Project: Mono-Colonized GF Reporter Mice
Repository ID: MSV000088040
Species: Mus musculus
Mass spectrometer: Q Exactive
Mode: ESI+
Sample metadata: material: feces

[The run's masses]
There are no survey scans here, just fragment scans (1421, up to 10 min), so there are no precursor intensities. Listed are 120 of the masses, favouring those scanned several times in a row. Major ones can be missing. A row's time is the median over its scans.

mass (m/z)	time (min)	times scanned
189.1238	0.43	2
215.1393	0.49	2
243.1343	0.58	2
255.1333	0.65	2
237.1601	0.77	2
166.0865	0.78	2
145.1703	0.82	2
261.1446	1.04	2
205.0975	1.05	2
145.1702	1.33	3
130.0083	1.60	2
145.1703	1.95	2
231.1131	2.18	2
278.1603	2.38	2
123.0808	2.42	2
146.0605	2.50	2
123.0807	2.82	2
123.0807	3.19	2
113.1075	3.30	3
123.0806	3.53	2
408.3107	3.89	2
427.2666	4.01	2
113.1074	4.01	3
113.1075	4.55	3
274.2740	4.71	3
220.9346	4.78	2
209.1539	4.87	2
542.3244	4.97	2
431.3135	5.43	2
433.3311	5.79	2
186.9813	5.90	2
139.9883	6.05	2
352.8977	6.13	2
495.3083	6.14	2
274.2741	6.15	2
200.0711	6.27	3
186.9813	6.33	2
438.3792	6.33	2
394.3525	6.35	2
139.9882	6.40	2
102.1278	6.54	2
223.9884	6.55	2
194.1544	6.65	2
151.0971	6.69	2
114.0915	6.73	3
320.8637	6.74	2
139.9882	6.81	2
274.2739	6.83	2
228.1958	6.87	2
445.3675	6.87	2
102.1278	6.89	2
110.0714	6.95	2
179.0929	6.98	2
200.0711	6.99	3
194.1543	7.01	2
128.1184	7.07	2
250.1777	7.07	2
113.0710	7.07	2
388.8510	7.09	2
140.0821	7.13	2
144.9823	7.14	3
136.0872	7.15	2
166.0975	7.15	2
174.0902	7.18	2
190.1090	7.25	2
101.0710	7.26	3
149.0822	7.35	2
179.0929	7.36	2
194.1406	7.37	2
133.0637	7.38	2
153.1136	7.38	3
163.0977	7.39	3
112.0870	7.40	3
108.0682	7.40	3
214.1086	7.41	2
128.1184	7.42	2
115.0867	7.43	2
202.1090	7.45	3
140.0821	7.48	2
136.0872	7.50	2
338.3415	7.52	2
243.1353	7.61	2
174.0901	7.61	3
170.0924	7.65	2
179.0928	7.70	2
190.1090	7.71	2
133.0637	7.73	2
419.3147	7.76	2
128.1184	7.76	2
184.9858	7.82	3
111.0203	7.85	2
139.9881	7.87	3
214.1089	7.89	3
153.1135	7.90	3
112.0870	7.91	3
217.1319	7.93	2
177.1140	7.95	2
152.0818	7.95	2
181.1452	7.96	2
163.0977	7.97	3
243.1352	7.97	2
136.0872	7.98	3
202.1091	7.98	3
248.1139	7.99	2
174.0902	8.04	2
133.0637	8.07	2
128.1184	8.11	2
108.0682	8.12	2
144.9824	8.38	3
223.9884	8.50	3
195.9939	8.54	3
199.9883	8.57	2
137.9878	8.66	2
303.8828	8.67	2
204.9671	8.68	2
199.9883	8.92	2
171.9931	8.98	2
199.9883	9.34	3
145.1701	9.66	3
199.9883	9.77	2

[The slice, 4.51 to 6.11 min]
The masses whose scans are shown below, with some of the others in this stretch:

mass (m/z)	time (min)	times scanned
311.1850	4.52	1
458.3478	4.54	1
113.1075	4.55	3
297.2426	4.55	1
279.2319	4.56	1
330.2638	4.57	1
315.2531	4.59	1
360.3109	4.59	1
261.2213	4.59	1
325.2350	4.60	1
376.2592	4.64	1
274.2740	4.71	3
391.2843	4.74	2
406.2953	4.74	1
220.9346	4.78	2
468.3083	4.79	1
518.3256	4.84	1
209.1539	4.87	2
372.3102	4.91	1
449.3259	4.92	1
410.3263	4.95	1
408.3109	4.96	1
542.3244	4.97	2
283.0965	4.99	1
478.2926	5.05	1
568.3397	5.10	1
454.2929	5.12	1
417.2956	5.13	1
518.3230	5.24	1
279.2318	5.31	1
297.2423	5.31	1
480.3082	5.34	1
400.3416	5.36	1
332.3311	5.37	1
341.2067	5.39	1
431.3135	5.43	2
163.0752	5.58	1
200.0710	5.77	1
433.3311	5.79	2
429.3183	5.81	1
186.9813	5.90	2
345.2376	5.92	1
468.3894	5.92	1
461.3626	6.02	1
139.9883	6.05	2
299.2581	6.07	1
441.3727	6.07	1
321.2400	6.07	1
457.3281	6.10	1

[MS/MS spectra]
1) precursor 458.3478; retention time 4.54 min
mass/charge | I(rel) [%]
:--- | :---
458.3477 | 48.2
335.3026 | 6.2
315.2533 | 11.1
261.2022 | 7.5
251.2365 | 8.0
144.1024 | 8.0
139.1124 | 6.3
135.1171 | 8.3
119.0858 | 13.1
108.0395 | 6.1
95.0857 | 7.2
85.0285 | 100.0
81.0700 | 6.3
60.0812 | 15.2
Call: Lipid: CAR 18:1;O2 (C25H47NO6, [M+H]+).
Fragment ions: 60.0812 C3H10N+ | 81.0700 C6H9+ | 85.0285 C4H5O2+ | 95.0857 C7H11+ | 119.0858 C9H11+ | 135.1171 C10H15+ | 139.1124 C9H15O+ | 144.1024 C7H14NO2+ | 251.2365 C17H31O+ | 315.2533 C18H35O4+ | 458.3477 precursor

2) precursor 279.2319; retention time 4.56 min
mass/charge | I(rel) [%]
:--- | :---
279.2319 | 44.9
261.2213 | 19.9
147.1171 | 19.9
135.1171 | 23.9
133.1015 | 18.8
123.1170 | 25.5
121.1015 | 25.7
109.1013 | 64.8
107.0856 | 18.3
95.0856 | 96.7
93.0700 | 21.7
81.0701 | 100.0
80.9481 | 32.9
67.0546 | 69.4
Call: Ion formula C18H31O2+; adduct and structure open. Class: Fatty Acyls.
Fragment ions: 67.0546 C5H7+ | 81.0701 C6H9+ | 93.0700 C7H9+ | 95.0856 C7H11+ | 107.0856 C8H11+ | 109.1013 C8H13+ | 121.1015 C9H13+ | 123.1170 C9H15+ | 133.1015 C10H13+ | 135.1171 C10H15+ | 147.1171 C11H15+ | 261.2213 C18H29O+ (loss of H2O) | 279.2319 precursor

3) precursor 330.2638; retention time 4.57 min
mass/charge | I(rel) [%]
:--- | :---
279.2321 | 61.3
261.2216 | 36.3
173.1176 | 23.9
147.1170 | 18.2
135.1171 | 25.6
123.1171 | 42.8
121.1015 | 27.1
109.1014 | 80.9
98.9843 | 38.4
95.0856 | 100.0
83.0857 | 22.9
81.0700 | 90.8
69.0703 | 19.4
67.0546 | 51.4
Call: Ion C18H36NO4+, likely [M+NH4]+ of C18H32O4; structure open.
Fragment ions: 67.0546 C5H7+ | 69.0703 C5H9+ | 81.0700 C6H9+ | 83.0857 C6H11+ | 95.0856 C7H11+ | 109.1014 C8H13+ | 121.1015 C9H13+ | 123.1171 C9H15+ | 135.1171 C10H15+ | 147.1170 C11H15+ | 173.1176 C9H17O3+

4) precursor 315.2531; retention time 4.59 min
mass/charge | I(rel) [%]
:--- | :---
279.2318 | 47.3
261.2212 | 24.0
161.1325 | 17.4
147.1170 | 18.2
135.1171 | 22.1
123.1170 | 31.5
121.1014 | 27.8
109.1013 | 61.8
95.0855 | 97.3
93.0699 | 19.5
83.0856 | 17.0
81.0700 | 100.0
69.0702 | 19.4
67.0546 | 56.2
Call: Ion C18H35O4+, likely [M+H]+ of C18H34O4; structure open.
Fragment ions: 67.0546 C5H7+ | 69.0702 C5H9+ | 81.0700 C6H9+ | 83.0856 C6H11+ | 93.0699 C7H9+ | 95.0855 C7H11+ | 109.1013 C8H13+ | 121.1014 C9H13+ | 123.1170 C9H15+ | 135.1171 C10H15+ | 147.1170 C11H15+ | 161.1325 C12H17+ | 261.2212 C18H29O+ (loss of 3 H2O) | 279.2318 C18H31O2+ (loss of 2 H2O)
Candidates for C18H34O4 [M+H]+, with the chance of each: 18-hydroxy-(9,10)-epoxy-octadecanoate, O=C(O)CCCCCCCC1OC1CCCCCCCCO 0.10 | not listed 0.90

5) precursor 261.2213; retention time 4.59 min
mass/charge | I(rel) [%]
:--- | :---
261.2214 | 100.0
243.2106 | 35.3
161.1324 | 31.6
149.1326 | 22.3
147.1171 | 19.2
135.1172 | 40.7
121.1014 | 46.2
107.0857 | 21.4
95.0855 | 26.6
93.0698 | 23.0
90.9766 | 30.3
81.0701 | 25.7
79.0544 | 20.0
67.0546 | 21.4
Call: Ion formula C18H29O+; adduct and structure open.
Fragment ions: 67.0546 C5H7+ | 79.0544 C6H7+ | 81.0701 C6H9+ | 93.0698 C7H9+ | 95.0855 C7H11+ | 107.0857 C8H11+ | 121.1014 C9H13+ | 135.1172 C10H15+ | 147.1171 C11H15+ | 149.1326 C11H17+ | 161.1324 C12H17+ | 243.2106 C18H27+ (loss of H2O) | 261.2214 precursor

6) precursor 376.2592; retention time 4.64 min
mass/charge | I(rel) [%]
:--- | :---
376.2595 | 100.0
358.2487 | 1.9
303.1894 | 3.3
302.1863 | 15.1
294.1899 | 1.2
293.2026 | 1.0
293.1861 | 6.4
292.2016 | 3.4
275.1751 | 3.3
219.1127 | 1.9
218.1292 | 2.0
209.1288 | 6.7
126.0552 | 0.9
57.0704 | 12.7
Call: Ion formula C21H34N3O3+; adduct and structure open.
Fragment ions: 57.0704 C4H9+ | 126.0552 C6H8NO2+ | 209.1288 C11H17N2O2+ | 218.1292 C12H16N3O+ | 219.1127 C12H15N2O2+ | 275.1751 C16H23N2O2+ | 292.2016 C16H26N3O2+ (loss of C5H8O) | 293.1861 C16H25N2O3+ (loss of C5H9N) | 302.1863 C17H24N3O2+ (loss of C4H10O) | 358.2487 C21H32N3O2+ (loss of H2O) | 376.2595 precursor

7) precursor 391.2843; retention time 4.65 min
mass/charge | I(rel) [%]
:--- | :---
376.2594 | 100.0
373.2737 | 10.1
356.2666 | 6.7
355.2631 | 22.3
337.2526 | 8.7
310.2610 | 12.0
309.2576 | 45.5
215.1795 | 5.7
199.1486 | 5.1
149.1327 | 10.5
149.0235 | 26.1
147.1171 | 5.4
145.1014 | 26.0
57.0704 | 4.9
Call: Ion formula C24H39O4+; adduct and structure open. Class: Steroids and steroid derivatives.
Fragment ions: 57.0704 C4H9+ | 145.1014 C11H13+ | 147.1171 C11H15+ | 149.0235 C8H5O3+ | 149.1327 C11H17+ | 199.1486 C15H19+ | 215.1795 C16H23+ | 309.2576 C23H33+ | 337.2526 C24H33O+ (loss of 3 H2O) | 355.2631 C24H35O2+ (loss of 2 H2O) | 373.2737 C24H37O3+ (loss of H2O) | 376.2594 C23H36O4+•

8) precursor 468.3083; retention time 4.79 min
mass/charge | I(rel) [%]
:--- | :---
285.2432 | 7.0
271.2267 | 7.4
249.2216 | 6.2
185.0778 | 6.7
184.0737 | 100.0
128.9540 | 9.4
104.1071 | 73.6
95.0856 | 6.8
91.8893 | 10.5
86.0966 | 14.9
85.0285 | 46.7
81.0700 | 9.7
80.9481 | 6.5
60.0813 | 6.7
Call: LPC 14:0, C22H46NO7P, [M+H]+; lysophosphatidylcholine by its class-specific fragments.
Fragment ions: 60.0813 C3H10N+ | 81.0700 C6H9+ | 85.0285 C4H5O2+ | 86.0966 C5H12N+ | 95.0856 C7H11+ | 104.1071 C5H14NO+ | 184.0737 C5H15NO4P+ | 249.2216 C17H29O+ | 271.2267 C16H31O3+ | 285.2432 C17H33O3+

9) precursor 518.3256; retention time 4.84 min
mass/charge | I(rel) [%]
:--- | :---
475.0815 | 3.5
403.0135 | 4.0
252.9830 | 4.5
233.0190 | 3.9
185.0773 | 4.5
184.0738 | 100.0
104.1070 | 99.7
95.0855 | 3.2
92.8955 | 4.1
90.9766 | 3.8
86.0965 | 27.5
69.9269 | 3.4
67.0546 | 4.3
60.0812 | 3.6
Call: Fragments are those of a lysophosphatidylcholine. Mass fits LPC 18:3, C26H48NO7P, as [M+H]+. The chain is known only by its carbons and double bonds.
Fragment ions: 67.0546 C5H7+ | 86.0965 C5H12N+ | 104.1070 C5H14NO+ | 184.0738 C5H15NO4P+

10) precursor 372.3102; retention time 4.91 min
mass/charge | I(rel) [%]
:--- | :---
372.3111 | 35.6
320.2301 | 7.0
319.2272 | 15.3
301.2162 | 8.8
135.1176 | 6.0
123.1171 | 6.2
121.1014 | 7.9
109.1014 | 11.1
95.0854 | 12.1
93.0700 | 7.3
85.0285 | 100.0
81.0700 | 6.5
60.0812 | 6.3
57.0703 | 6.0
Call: Ion formula C21H42NO4+; adduct and structure open.
Fragment ions: 57.0703 C4H9+ | 60.0812 C3H10N+ | 81.0700 C6H9+ | 85.0285 C4H5O2+ | 93.0700 C7H9+ | 95.0854 C7H11+ | 109.1014 C8H13+ | 121.1014 C9H13+ | 123.1171 C9H15+ | 135.1176 C10H15+ | 372.3111 precursor

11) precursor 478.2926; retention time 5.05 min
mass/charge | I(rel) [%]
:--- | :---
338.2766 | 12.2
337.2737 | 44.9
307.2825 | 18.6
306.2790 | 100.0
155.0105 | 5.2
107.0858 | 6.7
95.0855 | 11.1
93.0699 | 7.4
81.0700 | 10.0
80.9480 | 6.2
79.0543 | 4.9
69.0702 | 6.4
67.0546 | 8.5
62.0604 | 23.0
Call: [M+H]+ of LPE 18:2, C23H44NO7P (rule-based lipid annotation).
Fragment ions: 62.0604 C2H8NO+ | 67.0546 C5H7+ | 69.0702 C5H9+ | 79.0543 C6H7+ | 81.0700 C6H9+ | 93.0699 C7H9+ | 95.0855 C7H11+ | 107.0858 C8H11+ | 155.0105 C3H8O5P+ | 306.2790 C20H36NO+ | 337.2737 C21H37O3+

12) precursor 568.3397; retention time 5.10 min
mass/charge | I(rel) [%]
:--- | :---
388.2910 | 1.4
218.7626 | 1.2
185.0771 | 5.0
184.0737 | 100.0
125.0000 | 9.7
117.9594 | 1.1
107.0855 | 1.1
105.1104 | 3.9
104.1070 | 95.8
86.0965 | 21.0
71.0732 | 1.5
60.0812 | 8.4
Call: LPC 22:6, C30H50NO7P, [M+H]+; lysophosphatidylcholine by its class-specific fragments.
Fragment ions: 60.0812 C3H10N+ | 86.0965 C5H12N+ | 104.1070 C5H14NO+ | 125.0000 C2H6O4P+ | 184.0737 C5H15NO4P+

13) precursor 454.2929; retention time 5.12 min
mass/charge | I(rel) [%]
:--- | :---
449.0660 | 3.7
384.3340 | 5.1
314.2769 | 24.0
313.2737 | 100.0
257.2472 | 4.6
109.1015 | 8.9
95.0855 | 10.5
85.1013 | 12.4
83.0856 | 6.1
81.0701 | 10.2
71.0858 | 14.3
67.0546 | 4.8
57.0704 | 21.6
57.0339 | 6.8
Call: [M+H]+ of LPE 16:0, C21H44NO7P (rule-based lipid annotation).
Fragment ions: 57.0339 C3H5O+ | 57.0704 C4H9+ | 67.0546 C5H7+ | 71.0858 C5H11+ | 81.0701 C6H9+ | 83.0856 C6H11+ | 85.1013 C6H13+ | 95.0855 C7H11+ | 109.1015 C8H13+ | 257.2472 C16H33O2+ | 313.2737 C19H37O3+

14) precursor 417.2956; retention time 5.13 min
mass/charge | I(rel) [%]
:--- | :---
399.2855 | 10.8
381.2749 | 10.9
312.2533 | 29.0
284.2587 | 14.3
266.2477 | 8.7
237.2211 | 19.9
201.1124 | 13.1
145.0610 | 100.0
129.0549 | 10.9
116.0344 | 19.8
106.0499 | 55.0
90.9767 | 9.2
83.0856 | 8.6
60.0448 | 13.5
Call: Ion C21H41N2O6+, likely [M+H]+ of C21H40N2O6; structure open. Class: Carboxylic acids and derivatives.
Fragment ions: 60.0448 C2H6NO+ | 83.0856 C6H11+ | 106.0499 C3H8NO3+ | 116.0344 C4H6NO3+ | 129.0549 C6H9O3+ | 145.0610 C5H9N2O3+ | 201.1124 C10H17O4+ | 237.2211 C16H29O+ | 266.2477 C17H32NO+ | 284.2587 C17H34NO2+ | 312.2533 C18H34NO3+ | 381.2749 C21H37N2O4+ (loss of 2 H2O) | 399.2855 C21H39N2O5+ (loss of H2O)
Candidates for C21H40N2O6 [M+H]+, with the chance of each: CCCCCCCCCCCCCC(O)CC(=O)NCC(=O)NC(CO)C(=O)O (in silico) 0.15 | CC(C)CCCCCCCCCCC(O)CC(=O)NCC(=O)NC(CO)C(=O)O (in silico) 0.06 | not listed 0.79

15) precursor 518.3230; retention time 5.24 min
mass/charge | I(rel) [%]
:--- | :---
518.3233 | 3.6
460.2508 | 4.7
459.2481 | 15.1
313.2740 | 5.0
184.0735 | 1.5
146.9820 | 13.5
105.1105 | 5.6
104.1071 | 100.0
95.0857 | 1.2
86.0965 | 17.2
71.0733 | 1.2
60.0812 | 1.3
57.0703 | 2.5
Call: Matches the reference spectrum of LPC 16:0: C24H50NO7P, ion [M+Na]+. Compound class: lysophosphatidylcholine.
Fragment ions: 57.0703 C4H9+ | 60.0812 C3H10N+ | 86.0965 C5H12N+ | 95.0857 C7H11+ | 104.1071 C5H14NO+ | 146.9820 C2H5NaO4P+ | 313.2740 C19H37O3+ | 459.2481 C21H41NaO7P+ (loss of C3H9N) | 518.3233 precursor

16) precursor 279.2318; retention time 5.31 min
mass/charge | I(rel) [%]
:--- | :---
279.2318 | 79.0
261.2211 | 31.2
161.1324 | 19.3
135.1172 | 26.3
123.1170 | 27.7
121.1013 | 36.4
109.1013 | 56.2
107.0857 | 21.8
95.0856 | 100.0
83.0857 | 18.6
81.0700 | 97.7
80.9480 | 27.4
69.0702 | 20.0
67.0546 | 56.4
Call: Ion formula C18H31O2+; adduct and structure open. Class: Fatty Acyls.
Fragment ions: 67.0546 C5H7+ | 69.0702 C5H9+ | 81.0700 C6H9+ | 83.0857 C6H11+ | 95.0856 C7H11+ | 107.0857 C8H11+ | 109.1013 C8H13+ | 121.1013 C9H13+ | 123.1170 C9H15+ | 135.1172 C10H15+ | 161.1324 C12H17+ | 261.2211 C18H29O+ (loss of H2O) | 279.2318 precursor

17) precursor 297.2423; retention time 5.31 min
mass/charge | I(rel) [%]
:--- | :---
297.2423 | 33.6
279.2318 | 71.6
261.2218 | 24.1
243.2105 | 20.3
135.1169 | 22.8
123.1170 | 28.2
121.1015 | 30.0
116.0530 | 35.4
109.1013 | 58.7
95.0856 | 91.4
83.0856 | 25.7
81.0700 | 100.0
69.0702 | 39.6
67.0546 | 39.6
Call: Probably FA 18:2;O, C18H32O3, as [M+H]+.
Fragment ions: 67.0546 C5H7+ | 69.0702 C5H9+ | 81.0700 C6H9+ | 83.0856 C6H11+ | 95.0856 C7H11+ | 109.1013 C8H13+ | 121.1015 C9H13+ | 123.1170 C9H15+ | 135.1169 C10H15+ | 243.2105 C18H27+ (loss of 3 H2O) | 261.2218 C18H29O+ (loss of 2 H2O) | 279.2318 C18H31O2+ (loss of H2O) | 297.2423 precursor

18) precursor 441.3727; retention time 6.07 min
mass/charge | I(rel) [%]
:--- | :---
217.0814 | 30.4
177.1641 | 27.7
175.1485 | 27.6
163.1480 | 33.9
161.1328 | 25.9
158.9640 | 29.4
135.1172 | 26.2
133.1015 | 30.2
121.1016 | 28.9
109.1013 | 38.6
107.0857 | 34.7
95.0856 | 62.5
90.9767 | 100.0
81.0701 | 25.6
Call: Ion C30H49O2+, likely [M+H]+ of C30H48O2; structure open. Class: Prenol lipids.
Fragment ions: 81.0701 C6H9+ | 95.0856 C7H11+ | 107.0857 C8H11+ | 109.1013 C8H13+ | 121.1016 C9H13+ | 133.1015 C10H13+ | 135.1172 C10H15+ | 161.1328 C12H17+ | 163.1480 C12H19+ | 175.1485 C13H19+ | 177.1641 C13H21+
Candidates, with the chance of each: Soyaspongenol C, CC1(C)C=CC2(C)CCC3(C)C(=CCC4C5(C)CCC(O)C(C)(CO)C5CCC43C)C2C1 as [M+H]+ 0.14 | soyasapogenol B, CC1(C)CC(O)C2(C)CCC3(C)C(=CCC4C5(C)CCC(O)C(C)(CO)C5CCC43C)C2C1 as [M+H-H2O]+ 0.08 | CC1C(=O)CCC2C1(C)CCC1C2(C)CCC2(C)C3CC(C)(CO)CCC3(CO)CCC12C as [M+H-H2O]+ 0.03 | not listed 0.75

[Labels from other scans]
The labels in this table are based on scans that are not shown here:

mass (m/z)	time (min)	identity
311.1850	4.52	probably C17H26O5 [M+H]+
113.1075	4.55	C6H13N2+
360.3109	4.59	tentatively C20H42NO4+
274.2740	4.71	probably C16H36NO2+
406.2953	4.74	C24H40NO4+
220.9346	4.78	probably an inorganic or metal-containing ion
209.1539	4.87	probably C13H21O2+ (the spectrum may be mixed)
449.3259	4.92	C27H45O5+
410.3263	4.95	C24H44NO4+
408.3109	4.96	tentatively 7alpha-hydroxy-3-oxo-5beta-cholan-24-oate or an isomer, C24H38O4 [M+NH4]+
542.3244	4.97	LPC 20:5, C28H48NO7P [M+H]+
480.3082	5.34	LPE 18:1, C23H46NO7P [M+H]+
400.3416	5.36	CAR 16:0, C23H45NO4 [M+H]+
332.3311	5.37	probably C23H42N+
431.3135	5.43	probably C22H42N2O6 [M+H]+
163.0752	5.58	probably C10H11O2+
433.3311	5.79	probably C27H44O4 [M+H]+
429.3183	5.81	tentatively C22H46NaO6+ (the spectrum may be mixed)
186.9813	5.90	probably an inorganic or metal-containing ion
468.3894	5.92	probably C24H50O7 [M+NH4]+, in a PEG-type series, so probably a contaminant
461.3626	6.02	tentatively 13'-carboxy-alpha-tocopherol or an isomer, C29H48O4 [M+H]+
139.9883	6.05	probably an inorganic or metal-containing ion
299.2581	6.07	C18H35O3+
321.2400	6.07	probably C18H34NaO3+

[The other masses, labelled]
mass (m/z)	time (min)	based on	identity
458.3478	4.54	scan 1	CAR 18:1;O2, C25H47NO6 [M+H]+
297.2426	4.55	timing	probably [M+H-H2O]+ of the molecule that gives 315.2531 (C18H34O4)
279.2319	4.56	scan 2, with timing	probably [M+H-2H2O]+ of the molecule that gives 315.2531 (C18H34O4)
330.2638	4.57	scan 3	probably C18H32O4 [M+NH4]+
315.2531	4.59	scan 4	probably C18H34O4 [M+H]+
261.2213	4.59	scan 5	C18H29O+
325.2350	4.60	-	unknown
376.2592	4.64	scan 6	C21H34N3O3+
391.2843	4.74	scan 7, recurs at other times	C24H39O4+ (perhaps background, or a peak's tail)
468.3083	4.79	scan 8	LPC 14:0, C22H46NO7P [M+H]+
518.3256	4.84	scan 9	LPC 18:3, C26H48NO7P [M+H]+
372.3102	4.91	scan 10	C21H42NO4+
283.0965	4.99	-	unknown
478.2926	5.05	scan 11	LPE 18:2, C23H44NO7P [M+H]+
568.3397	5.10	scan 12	LPC 22:6, C30H50NO7P [M+H]+
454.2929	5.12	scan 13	LPE 16:0, C21H44NO7P [M+H]+
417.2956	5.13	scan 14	probably C21H40N2O6 [M+H]+
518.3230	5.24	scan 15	putatively LPC 16:0, C24H50NO7P [M+Na]+
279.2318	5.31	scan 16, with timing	probably [M+H-H2O]+ of the molecule that gives 297.2423 (likely FA 18:2;O)
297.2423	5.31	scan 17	likely FA 18:2;O, C18H32O3 [M+H]+
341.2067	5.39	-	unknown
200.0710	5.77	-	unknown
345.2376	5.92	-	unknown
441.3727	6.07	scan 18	probably C30H48O2 [M+H]+
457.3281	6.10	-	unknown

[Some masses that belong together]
- At 4.59 min, 3 masses probably come from one molecule, C18H34O4: 315.2531 [M+H]+, 297.2426 [M+H-H2O]+ and 279.2319 [M+H-2H2O]+.
- At 5.31 min, 2 masses probably come from one molecule, likely FA 18:2;O (C18H32O3): 297.2423 [M+H]+ and 279.2318 [M+H-H2O]+.